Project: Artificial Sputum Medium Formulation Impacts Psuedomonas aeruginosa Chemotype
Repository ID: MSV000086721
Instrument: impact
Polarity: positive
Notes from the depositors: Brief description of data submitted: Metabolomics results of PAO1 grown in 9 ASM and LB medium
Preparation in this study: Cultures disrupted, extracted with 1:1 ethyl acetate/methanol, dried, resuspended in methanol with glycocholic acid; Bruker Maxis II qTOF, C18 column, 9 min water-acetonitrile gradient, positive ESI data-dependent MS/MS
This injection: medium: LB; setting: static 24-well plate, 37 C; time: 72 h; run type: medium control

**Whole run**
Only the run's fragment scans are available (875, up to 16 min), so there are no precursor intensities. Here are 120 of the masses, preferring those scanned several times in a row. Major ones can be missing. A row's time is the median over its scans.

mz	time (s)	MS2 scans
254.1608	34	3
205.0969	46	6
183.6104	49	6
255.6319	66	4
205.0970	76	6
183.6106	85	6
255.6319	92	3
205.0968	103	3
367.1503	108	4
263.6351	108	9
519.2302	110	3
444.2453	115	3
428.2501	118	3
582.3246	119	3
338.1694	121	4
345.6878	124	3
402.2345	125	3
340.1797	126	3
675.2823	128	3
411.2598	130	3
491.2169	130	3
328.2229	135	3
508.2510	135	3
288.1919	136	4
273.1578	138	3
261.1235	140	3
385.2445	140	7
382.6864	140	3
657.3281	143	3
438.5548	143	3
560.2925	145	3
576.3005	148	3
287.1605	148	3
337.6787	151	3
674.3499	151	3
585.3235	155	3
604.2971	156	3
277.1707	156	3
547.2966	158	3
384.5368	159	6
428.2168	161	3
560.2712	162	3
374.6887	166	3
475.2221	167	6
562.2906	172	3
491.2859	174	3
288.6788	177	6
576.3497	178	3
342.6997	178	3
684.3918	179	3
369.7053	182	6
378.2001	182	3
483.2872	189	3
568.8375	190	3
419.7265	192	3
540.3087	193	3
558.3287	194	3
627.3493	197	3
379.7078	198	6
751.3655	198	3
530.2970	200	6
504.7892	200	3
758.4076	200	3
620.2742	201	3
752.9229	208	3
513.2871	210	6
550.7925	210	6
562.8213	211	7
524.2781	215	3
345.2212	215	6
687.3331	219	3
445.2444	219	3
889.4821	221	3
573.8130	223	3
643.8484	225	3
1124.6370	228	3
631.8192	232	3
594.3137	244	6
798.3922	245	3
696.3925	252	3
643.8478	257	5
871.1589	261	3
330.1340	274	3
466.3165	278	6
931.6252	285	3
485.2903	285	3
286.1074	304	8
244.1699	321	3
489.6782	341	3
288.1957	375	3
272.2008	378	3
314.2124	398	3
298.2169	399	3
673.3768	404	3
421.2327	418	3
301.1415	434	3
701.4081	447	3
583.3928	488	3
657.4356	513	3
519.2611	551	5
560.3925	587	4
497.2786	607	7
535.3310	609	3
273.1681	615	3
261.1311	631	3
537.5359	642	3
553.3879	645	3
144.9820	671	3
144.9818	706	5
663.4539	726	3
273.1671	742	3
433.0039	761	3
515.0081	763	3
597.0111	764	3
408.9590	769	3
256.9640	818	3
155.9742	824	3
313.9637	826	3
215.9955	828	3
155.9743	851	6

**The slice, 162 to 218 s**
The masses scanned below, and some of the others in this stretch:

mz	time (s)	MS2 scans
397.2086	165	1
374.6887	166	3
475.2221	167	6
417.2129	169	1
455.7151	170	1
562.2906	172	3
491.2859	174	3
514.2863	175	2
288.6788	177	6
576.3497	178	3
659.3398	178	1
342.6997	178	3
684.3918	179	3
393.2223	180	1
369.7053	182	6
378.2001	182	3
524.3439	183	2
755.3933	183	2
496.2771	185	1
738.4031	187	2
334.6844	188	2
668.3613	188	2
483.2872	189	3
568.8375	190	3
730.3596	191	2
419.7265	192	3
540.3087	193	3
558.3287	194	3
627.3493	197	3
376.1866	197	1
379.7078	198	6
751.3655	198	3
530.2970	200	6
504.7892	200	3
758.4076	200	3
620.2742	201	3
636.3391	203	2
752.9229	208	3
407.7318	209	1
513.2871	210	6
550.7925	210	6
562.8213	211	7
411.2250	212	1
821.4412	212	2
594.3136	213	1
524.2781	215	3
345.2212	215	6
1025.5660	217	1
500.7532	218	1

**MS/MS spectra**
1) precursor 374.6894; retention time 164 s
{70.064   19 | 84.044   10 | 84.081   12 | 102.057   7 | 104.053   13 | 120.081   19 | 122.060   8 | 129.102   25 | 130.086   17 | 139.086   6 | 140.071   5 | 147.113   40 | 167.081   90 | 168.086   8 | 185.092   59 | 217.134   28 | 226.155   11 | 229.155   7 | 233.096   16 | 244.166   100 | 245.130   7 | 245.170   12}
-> Fragments with one fitting formula: 120.081 C8H10N+, 84.081 C5H10N+, 84.044 C4H6NO+, 70.064 C4H8N+. No formula scored well. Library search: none.

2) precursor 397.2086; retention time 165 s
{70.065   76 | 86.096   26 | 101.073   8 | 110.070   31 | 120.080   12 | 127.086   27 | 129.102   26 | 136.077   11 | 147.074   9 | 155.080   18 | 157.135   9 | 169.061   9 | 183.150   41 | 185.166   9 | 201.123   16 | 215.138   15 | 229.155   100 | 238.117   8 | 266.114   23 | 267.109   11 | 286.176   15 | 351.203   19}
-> Likely formula C18H28N4O6 ([M+H]+, ion C18H29N4O6+). (p = 0.89).
Assigned peaks:
- m/z 70.065 C4H8N+
- m/z 86.096 C5H12N+
- m/z 110.070 C5H8N3+
- m/z 120.080 C8H10N+
- m/z 127.086 C6H11N2O+
- m/z 129.102 C6H13N2O+
- m/z 155.080 C7H11N2O2+
- m/z 169.061 C7H9N2O3+
- m/z 183.150 C10H19N2O+
- m/z 201.123 C9H17N2O3+
- m/z 215.138 C10H19N2O3+
- m/z 229.155 C11H21N2O3+
- m/z 238.117 C11H16N3O3+
- m/z 266.114 C12H16N3O4+
- m/z 267.109 C11H15N4O4+
- m/z 286.176 C13H24N3O4+
- m/z 351.203 C17H27N4O4+
Possible structures for C18H28N4O6 [M+H]+ (probability):
- CCC(C)C(NC(=O)C1CCCN1C(=O)CNC(=O)C1CCC(=O)N1)C(=O)O (in silico) (11%)
- CC(C)CC(NC(=O)C1CCCN1C(=O)CNC(=O)C1CCC(=O)N1)C(=O)O (in silico) (4%)
- not listed (85%)

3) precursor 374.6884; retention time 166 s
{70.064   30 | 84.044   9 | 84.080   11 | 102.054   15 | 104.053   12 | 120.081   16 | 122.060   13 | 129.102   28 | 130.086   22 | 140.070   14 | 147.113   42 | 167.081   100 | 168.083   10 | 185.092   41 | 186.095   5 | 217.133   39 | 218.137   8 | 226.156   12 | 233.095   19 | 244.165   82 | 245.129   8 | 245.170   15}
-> Fragments with one fitting formula: 120.081 C8H10N+, 102.054 C4H8NO2+, 84.080 C5H10N+, 84.044 C4H6NO+, 70.064 C4H8N+. No formula scored well. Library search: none.

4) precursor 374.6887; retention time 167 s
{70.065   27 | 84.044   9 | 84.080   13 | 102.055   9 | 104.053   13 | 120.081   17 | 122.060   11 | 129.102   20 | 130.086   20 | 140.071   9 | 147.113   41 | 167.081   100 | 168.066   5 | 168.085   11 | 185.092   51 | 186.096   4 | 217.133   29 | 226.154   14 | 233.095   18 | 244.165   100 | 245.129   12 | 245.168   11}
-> Fragments with one fitting formula: 140.071 C7H10NO2+, 120.081 C8H10N+, 102.055 C4H8NO2+, 84.080 C5H10N+, 84.044 C4H6NO+, 70.065 C4H8N+. No formula scored well. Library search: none.

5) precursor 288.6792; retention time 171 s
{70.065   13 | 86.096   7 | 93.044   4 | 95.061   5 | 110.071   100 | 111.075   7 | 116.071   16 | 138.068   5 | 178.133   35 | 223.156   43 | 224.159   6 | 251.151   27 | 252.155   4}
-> Fragments with one fitting formula: 86.096 C5H12N+, 70.065 C4H8N+. No formula scored well. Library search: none.

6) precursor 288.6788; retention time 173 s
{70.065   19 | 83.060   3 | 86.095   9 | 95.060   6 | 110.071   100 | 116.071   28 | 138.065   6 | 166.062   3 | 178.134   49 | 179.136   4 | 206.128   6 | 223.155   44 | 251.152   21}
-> Fragments with one fitting formula: 86.095 C5H12N+, 70.065 C4H8N+. No formula scored well. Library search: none.

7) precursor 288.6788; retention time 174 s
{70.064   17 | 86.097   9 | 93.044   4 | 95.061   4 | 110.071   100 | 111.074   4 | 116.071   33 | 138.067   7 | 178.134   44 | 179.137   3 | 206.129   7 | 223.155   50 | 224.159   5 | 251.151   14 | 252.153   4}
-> Fragments with one fitting formula: 86.097 C5H12N+, 70.064 C4H8N+. No formula scored well. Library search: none.

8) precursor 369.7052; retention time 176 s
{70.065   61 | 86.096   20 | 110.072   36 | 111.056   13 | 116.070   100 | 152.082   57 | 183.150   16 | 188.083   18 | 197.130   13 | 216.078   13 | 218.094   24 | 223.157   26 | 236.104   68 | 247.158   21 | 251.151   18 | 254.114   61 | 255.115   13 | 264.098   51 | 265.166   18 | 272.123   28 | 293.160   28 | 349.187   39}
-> Fragments with one fitting formula: 116.070 C5H10NO2+, 111.056 C5H7N2O+, 86.096 C5H12N+, 70.065 C4H8N+. No formula scored well. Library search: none.

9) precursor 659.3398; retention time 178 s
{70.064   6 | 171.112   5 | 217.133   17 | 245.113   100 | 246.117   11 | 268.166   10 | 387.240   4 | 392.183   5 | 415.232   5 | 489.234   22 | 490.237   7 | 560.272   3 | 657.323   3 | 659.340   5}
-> [M+H]+ of C32H46N6O9; probably CC(NC(=O)C(N)C(C)C)C(=O)N1CCCC1C(=O)NC(Cc1ccccc1)C(=O)N1CCCC1C(=O)NC(CCC(=O)O)C(=O)O or a near isomer. (p = 0.80). Class: Carboxylic acids and derivatives.
Assigned peaks:
- m/z 70.064 C4H8N+
- m/z 171.112 C8H15N2O2+
- m/z 217.133 C13H17N2O+
- m/z 268.166 C13H22N3O3+
- m/z 659.340 precursor

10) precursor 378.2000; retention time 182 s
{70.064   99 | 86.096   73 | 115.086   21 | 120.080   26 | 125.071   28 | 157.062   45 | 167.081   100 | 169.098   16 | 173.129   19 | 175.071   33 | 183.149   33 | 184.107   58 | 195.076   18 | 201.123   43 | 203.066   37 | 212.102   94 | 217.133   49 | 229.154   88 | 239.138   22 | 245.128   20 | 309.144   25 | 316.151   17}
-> Likely magnesium adduct ion: MgC18H30N2O5+. (p = 0.60)

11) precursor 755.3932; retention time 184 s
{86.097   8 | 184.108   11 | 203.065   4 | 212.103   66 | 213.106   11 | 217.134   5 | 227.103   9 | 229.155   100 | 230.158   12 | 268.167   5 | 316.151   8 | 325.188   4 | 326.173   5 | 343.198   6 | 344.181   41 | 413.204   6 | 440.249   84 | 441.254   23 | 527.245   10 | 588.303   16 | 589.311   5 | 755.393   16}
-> Likely formula C33H54N8O12 ([M+H]+, ion C33H55N8O12+). (p = 0.78).
Assigned peaks:
- m/z 86.097 C5H12N+
- m/z 184.108 C8H14N3O2+
- m/z 203.065 C7H11N2O5+
- m/z 212.103 C9H14N3O3+
- m/z 217.134 C13H17N2O+
- m/z 229.155 C11H21N2O3+
- m/z 755.393 precursor

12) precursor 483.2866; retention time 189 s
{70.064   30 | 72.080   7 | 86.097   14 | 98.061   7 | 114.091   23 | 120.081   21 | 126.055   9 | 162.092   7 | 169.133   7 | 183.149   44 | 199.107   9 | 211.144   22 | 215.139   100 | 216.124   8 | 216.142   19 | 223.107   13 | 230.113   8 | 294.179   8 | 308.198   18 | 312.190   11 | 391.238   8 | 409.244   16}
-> Fragments with one fitting formula: 120.081 C8H10N+, 98.061 C5H8NO+, 86.097 C5H12N+, 72.080 C4H10N+, 70.064 C4H8N+. No formula scored well. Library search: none.

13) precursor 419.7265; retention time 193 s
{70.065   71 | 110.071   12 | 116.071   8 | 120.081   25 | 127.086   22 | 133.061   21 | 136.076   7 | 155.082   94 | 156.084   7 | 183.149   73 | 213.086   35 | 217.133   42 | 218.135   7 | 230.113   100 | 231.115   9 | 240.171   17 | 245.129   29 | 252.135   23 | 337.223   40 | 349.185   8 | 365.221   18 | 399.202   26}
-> Fragments with one fitting formula: 120.081 C8H10N+, 116.071 C5H10NO2+, 70.065 C4H8N+. No formula scored well. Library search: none.

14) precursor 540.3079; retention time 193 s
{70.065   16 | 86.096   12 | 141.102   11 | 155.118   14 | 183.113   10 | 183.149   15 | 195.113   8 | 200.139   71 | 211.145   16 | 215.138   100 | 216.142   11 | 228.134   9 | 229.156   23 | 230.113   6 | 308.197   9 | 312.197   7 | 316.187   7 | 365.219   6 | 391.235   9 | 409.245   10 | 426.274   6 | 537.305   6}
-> Fragments with one fitting formula: 155.118 C8H15N2O+, 86.096 C5H12N+, 70.065 C4H8N+. No formula scored well. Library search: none.

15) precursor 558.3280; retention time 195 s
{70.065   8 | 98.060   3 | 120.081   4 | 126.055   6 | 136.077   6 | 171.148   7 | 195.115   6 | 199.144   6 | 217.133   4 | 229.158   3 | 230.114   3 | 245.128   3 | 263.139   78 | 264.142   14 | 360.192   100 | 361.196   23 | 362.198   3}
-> [M+H]+ of C29H43N5O6; probably CC(C)C(N)C(=O)NC(C(=O)N1CCCC1C(=O)N1CCCC1C(=O)NC(Cc1ccccc1)C(=O)O)C(C)C or a near isomer. (p = 0.77). Class: Polypeptides.
Assigned peaks:
- m/z 70.065 C4H8N+
- m/z 120.081 C8H10N+
- m/z 126.055 C6H8NO2+
- m/z 136.077 C8H10NO+
- m/z 171.148 C9H19N2O+
- m/z 195.115 C15H15+
- m/z 199.144 C10H19N2O2+
- m/z 217.133 C13H17N2O+
- m/z 263.139 C14H19N2O3+
- m/z 360.192 C19H26N3O4+

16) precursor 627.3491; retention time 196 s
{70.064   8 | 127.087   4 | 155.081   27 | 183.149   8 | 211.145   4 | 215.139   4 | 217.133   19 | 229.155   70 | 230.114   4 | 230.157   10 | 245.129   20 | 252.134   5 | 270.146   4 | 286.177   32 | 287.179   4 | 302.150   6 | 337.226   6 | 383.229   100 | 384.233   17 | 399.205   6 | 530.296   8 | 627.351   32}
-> [M+H]+ of C32H46N6O7; probably Isoleucine, L-prolyl-phenylalanyl-prolylglycyl-prolyl-, CCC(C)C(NC(=O)C1CCCN1C(=O)CNC(=O)C1CCCN1C(=O)C(Cc1ccccc1)NC(=O)C1CCCN1)C(=O)O or a near isomer. (p = 0.70). Class: Polypeptides.
Assigned peaks:
- m/z 70.064 C4H8N+
- m/z 155.081 C7H11N2O2+
- m/z 183.149 C10H19N2O+
- m/z 211.145 C11H19N2O2+
- m/z 215.139 C10H19N2O3+
- m/z 217.133 C13H17N2O+
- m/z 229.155 C11H21N2O3+
- m/z 230.114 C9H16N3O4+
- m/z 245.129 C14H17N2O2+
- m/z 252.134 C12H18N3O3+
- m/z 302.150 C16H20N3O3+
- m/z 337.226 C22H29N2O+
- m/z 399.205 C21H27N4O4+
- m/z 530.296 C27H40N5O6+
- m/z 627.351 precursor

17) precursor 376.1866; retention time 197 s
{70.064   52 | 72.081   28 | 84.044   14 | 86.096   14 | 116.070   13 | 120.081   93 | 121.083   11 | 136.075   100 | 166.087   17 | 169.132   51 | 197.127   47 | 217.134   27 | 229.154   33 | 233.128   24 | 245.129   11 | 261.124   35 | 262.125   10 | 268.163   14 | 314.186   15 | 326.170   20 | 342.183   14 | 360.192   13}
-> Fragments with one fitting formula: 120.081 C8H10N+, 116.070 C5H10NO2+, 86.096 C5H12N+, 84.044 C4H6NO+, 72.081 C4H10N+, 70.064 C4H8N+. Ranked ion formulas (unconfirmed): C19H26N3O5+, score 0.21. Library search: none.

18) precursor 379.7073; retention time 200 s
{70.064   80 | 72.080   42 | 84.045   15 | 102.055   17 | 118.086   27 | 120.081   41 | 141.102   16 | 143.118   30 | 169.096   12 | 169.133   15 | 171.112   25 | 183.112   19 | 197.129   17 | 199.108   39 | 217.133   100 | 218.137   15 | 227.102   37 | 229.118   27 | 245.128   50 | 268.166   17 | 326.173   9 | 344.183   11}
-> Fragments with one fitting formula: 120.081 C8H10N+, 118.086 C5H12NO2+, 102.055 C4H8NO2+, 84.045 C4H6NO+, 72.080 C4H10N+, 70.064 C4H8N+. No formula scored well. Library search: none.

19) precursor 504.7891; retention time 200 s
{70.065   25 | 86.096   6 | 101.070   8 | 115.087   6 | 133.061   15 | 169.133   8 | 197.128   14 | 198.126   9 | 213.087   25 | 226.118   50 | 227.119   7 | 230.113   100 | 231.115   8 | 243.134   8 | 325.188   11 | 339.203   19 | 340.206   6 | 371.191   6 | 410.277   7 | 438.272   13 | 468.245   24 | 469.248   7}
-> Fragments with one fitting formula: 115.087 C5H11N2O+, 101.070 C4H9N2O+, 86.096 C5H12N+, 70.065 C4H8N+. No formula scored well. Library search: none.

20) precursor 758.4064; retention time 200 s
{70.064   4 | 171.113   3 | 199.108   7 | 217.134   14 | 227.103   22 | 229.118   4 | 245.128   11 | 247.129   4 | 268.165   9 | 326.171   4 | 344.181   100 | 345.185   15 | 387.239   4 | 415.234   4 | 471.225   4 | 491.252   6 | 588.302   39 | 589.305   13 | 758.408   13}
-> Likely formula C37H55N7O10 ([M+H]+, ion C37H56N7O10+). (p = 0.88). Class: Carboxylic acids and derivatives.
Assigned peaks:
- m/z 199.108 C9H15N2O3+
- m/z 217.134 C13H17N2O+
- m/z 245.128 C14H17N2O2+
- m/z 268.165 C13H22N3O3+
- m/z 758.408 precursor
Possible structures for C37H55N7O10 [M+H]+ (probability):
- CC(NC(=O)C(N)C(C)C)C(=O)N1CCCC1C(=O)NC(Cc1ccccc1)C(=O)N1CCCC1C(=O)NC(CCC(=O)O)C(=O)NC(C(=O)O)C(C)C (in silico) (22%)
- not listed (78%)

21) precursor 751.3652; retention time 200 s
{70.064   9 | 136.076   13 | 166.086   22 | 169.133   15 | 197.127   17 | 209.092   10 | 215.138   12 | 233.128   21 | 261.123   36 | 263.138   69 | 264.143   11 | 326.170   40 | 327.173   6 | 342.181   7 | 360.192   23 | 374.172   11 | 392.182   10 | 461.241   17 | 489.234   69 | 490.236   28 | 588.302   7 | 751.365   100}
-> [M+H]+ of C38H50N6O10; probably CC(C)C(NC(=O)C1CCCN1C(=O)C(N)Cc1ccc(O)cc1)C(=O)NC(CCC(=O)O)C(=O)N1CCCC1C(=O)NC(Cc1ccccc1)C(=O)O or a near isomer. (p = 0.77). Class: Carboxylic acids and derivatives.
Assigned peaks:
- m/z 70.064 C4H8N+
- m/z 136.076 C8H10NO+
- m/z 166.086 C9H12NO2+
- m/z 169.133 C9H17N2O+
- m/z 197.127 C10H17N2O2+
- m/z 209.092 C10H13N2O3+
- m/z 215.138 C10H19N2O3+
- m/z 233.128 C13H17N2O2+
- m/z 261.123 C14H17N2O3+
- m/z 263.138 C14H19N2O3+
- m/z 326.170 C15H24N3O5+
- m/z 342.181 C19H24N3O3+
- m/z 360.192 C19H26N3O4+
- m/z 751.365 precursor

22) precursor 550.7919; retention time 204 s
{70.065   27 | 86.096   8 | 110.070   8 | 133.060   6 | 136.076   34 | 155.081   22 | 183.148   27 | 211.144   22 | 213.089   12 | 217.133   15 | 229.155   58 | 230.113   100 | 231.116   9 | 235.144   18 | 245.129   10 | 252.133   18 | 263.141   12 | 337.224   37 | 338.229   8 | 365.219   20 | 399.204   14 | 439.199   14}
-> Fragments with one fitting formula: 86.096 C5H12N+, 70.065 C4H8N+. No formula scored well. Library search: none.

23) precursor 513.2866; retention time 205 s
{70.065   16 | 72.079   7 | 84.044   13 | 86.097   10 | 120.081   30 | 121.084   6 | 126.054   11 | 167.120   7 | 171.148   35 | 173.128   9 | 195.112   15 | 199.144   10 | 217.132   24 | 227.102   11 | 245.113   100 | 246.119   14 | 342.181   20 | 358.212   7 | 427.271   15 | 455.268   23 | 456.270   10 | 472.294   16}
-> Fragments with one fitting formula: 120.081 C8H10N+, 86.097 C5H12N+, 84.044 C4H6NO+, 70.065 C4H8N+. No formula scored well. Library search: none.

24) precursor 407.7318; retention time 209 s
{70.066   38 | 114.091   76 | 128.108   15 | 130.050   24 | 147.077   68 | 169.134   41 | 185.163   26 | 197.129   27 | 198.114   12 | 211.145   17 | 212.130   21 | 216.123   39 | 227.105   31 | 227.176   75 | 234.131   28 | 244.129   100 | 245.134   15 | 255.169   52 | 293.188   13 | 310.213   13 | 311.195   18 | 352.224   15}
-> Fragments with one fitting formula: 130.050 C5H8NO3+, 70.066 C4H8N+. No formula scored well. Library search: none.

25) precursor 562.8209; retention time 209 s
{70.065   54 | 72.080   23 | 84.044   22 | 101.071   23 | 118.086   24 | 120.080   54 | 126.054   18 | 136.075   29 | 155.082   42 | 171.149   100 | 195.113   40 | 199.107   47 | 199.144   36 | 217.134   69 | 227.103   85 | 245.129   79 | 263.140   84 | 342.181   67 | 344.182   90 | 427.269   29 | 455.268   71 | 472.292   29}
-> Fragments with one fitting formula: 120.080 C8H10N+, 118.086 C5H12NO2+, 101.071 C4H9N2O+, 84.044 C4H6NO+, 72.080 C4H10N+, 70.065 C4H8N+. No formula scored well. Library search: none.

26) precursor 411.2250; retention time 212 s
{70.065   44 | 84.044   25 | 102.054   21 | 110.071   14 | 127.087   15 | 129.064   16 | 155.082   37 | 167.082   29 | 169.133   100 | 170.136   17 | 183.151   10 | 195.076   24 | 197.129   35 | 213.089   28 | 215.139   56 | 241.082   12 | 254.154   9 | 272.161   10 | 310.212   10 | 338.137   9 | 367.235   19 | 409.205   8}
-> Mass differences fit CO2 to 367.235. Fragments with one fitting formula: 102.054 C4H8NO2+, 84.044 C4H6NO+, 70.065 C4H8N+. No formula scored well. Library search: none.

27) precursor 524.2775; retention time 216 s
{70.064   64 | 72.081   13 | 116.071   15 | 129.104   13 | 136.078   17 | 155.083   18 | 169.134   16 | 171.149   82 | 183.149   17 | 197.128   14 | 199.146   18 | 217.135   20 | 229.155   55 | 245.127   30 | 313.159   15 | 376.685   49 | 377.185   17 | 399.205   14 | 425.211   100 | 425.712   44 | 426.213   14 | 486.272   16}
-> Fragments with one fitting formula: 169.134 C9H17N2O+, 116.071 C5H10NO2+, 72.081 C4H10N+, 70.064 C4H8N+. No formula scored well. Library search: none.

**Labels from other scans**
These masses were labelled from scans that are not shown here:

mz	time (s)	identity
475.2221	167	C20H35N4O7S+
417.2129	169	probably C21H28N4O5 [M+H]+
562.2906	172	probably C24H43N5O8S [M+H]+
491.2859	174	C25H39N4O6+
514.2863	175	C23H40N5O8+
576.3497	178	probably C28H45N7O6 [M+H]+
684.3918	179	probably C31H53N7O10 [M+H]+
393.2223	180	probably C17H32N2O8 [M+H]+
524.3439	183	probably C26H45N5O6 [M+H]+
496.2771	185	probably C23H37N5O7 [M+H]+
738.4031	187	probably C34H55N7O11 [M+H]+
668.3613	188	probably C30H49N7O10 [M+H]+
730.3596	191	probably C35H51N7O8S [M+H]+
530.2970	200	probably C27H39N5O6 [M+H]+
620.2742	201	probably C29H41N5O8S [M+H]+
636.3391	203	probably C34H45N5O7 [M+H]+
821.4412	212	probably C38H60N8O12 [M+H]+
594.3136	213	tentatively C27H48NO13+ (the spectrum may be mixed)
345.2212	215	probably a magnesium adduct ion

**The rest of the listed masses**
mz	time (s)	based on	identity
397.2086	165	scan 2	probably C18H28N4O6 [M+H]+
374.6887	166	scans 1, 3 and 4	not assigned
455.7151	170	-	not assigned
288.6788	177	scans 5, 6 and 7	not assigned
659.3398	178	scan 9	likely CC(NC(=O)C(N)C(C)C)C(=O)N1CCCC1C(=O)NC(Cc1ccccc1)C(=O)N1CCCC1C(=O)NC(CCC(=O)O)C(=O)O or an isomer, C32H46N6O9 [M+H]+
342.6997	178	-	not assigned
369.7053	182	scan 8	not assigned
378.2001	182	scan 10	probably a magnesium adduct ion
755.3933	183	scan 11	probably C33H54N8O12 [M+H]+
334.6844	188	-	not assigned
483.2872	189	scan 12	not assigned
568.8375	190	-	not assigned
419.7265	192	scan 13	not assigned
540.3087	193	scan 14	not assigned
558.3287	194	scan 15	likely CC(C)C(N)C(=O)NC(C(=O)N1CCCC1C(=O)N1CCCC1C(=O)NC(Cc1ccccc1)C(=O)O)C(C)C or an isomer, C29H43N5O6 [M+H]+
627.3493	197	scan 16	likely Isoleucine, L-prolyl-phenylalanyl-prolylglycyl-prolyl- or an isomer, C32H46N6O7 [M+H]+
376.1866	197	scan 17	not assigned
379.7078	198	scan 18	not assigned
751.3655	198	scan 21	likely CC(C)C(NC(=O)C1CCCN1C(=O)C(N)Cc1ccc(O)cc1)C(=O)NC(CCC(=O)O)C(=O)N1CCCC1C(=O)NC(Cc1ccccc1)C(=O)O or an isomer, C38H50N6O10 [M+H]+
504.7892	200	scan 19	not assigned
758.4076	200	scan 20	probably C37H55N7O10 [M+H]+
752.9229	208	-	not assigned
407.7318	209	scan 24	not assigned
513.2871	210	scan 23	not assigned
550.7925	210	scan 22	not assigned
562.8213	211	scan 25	not assigned
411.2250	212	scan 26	not assigned
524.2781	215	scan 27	not assigned
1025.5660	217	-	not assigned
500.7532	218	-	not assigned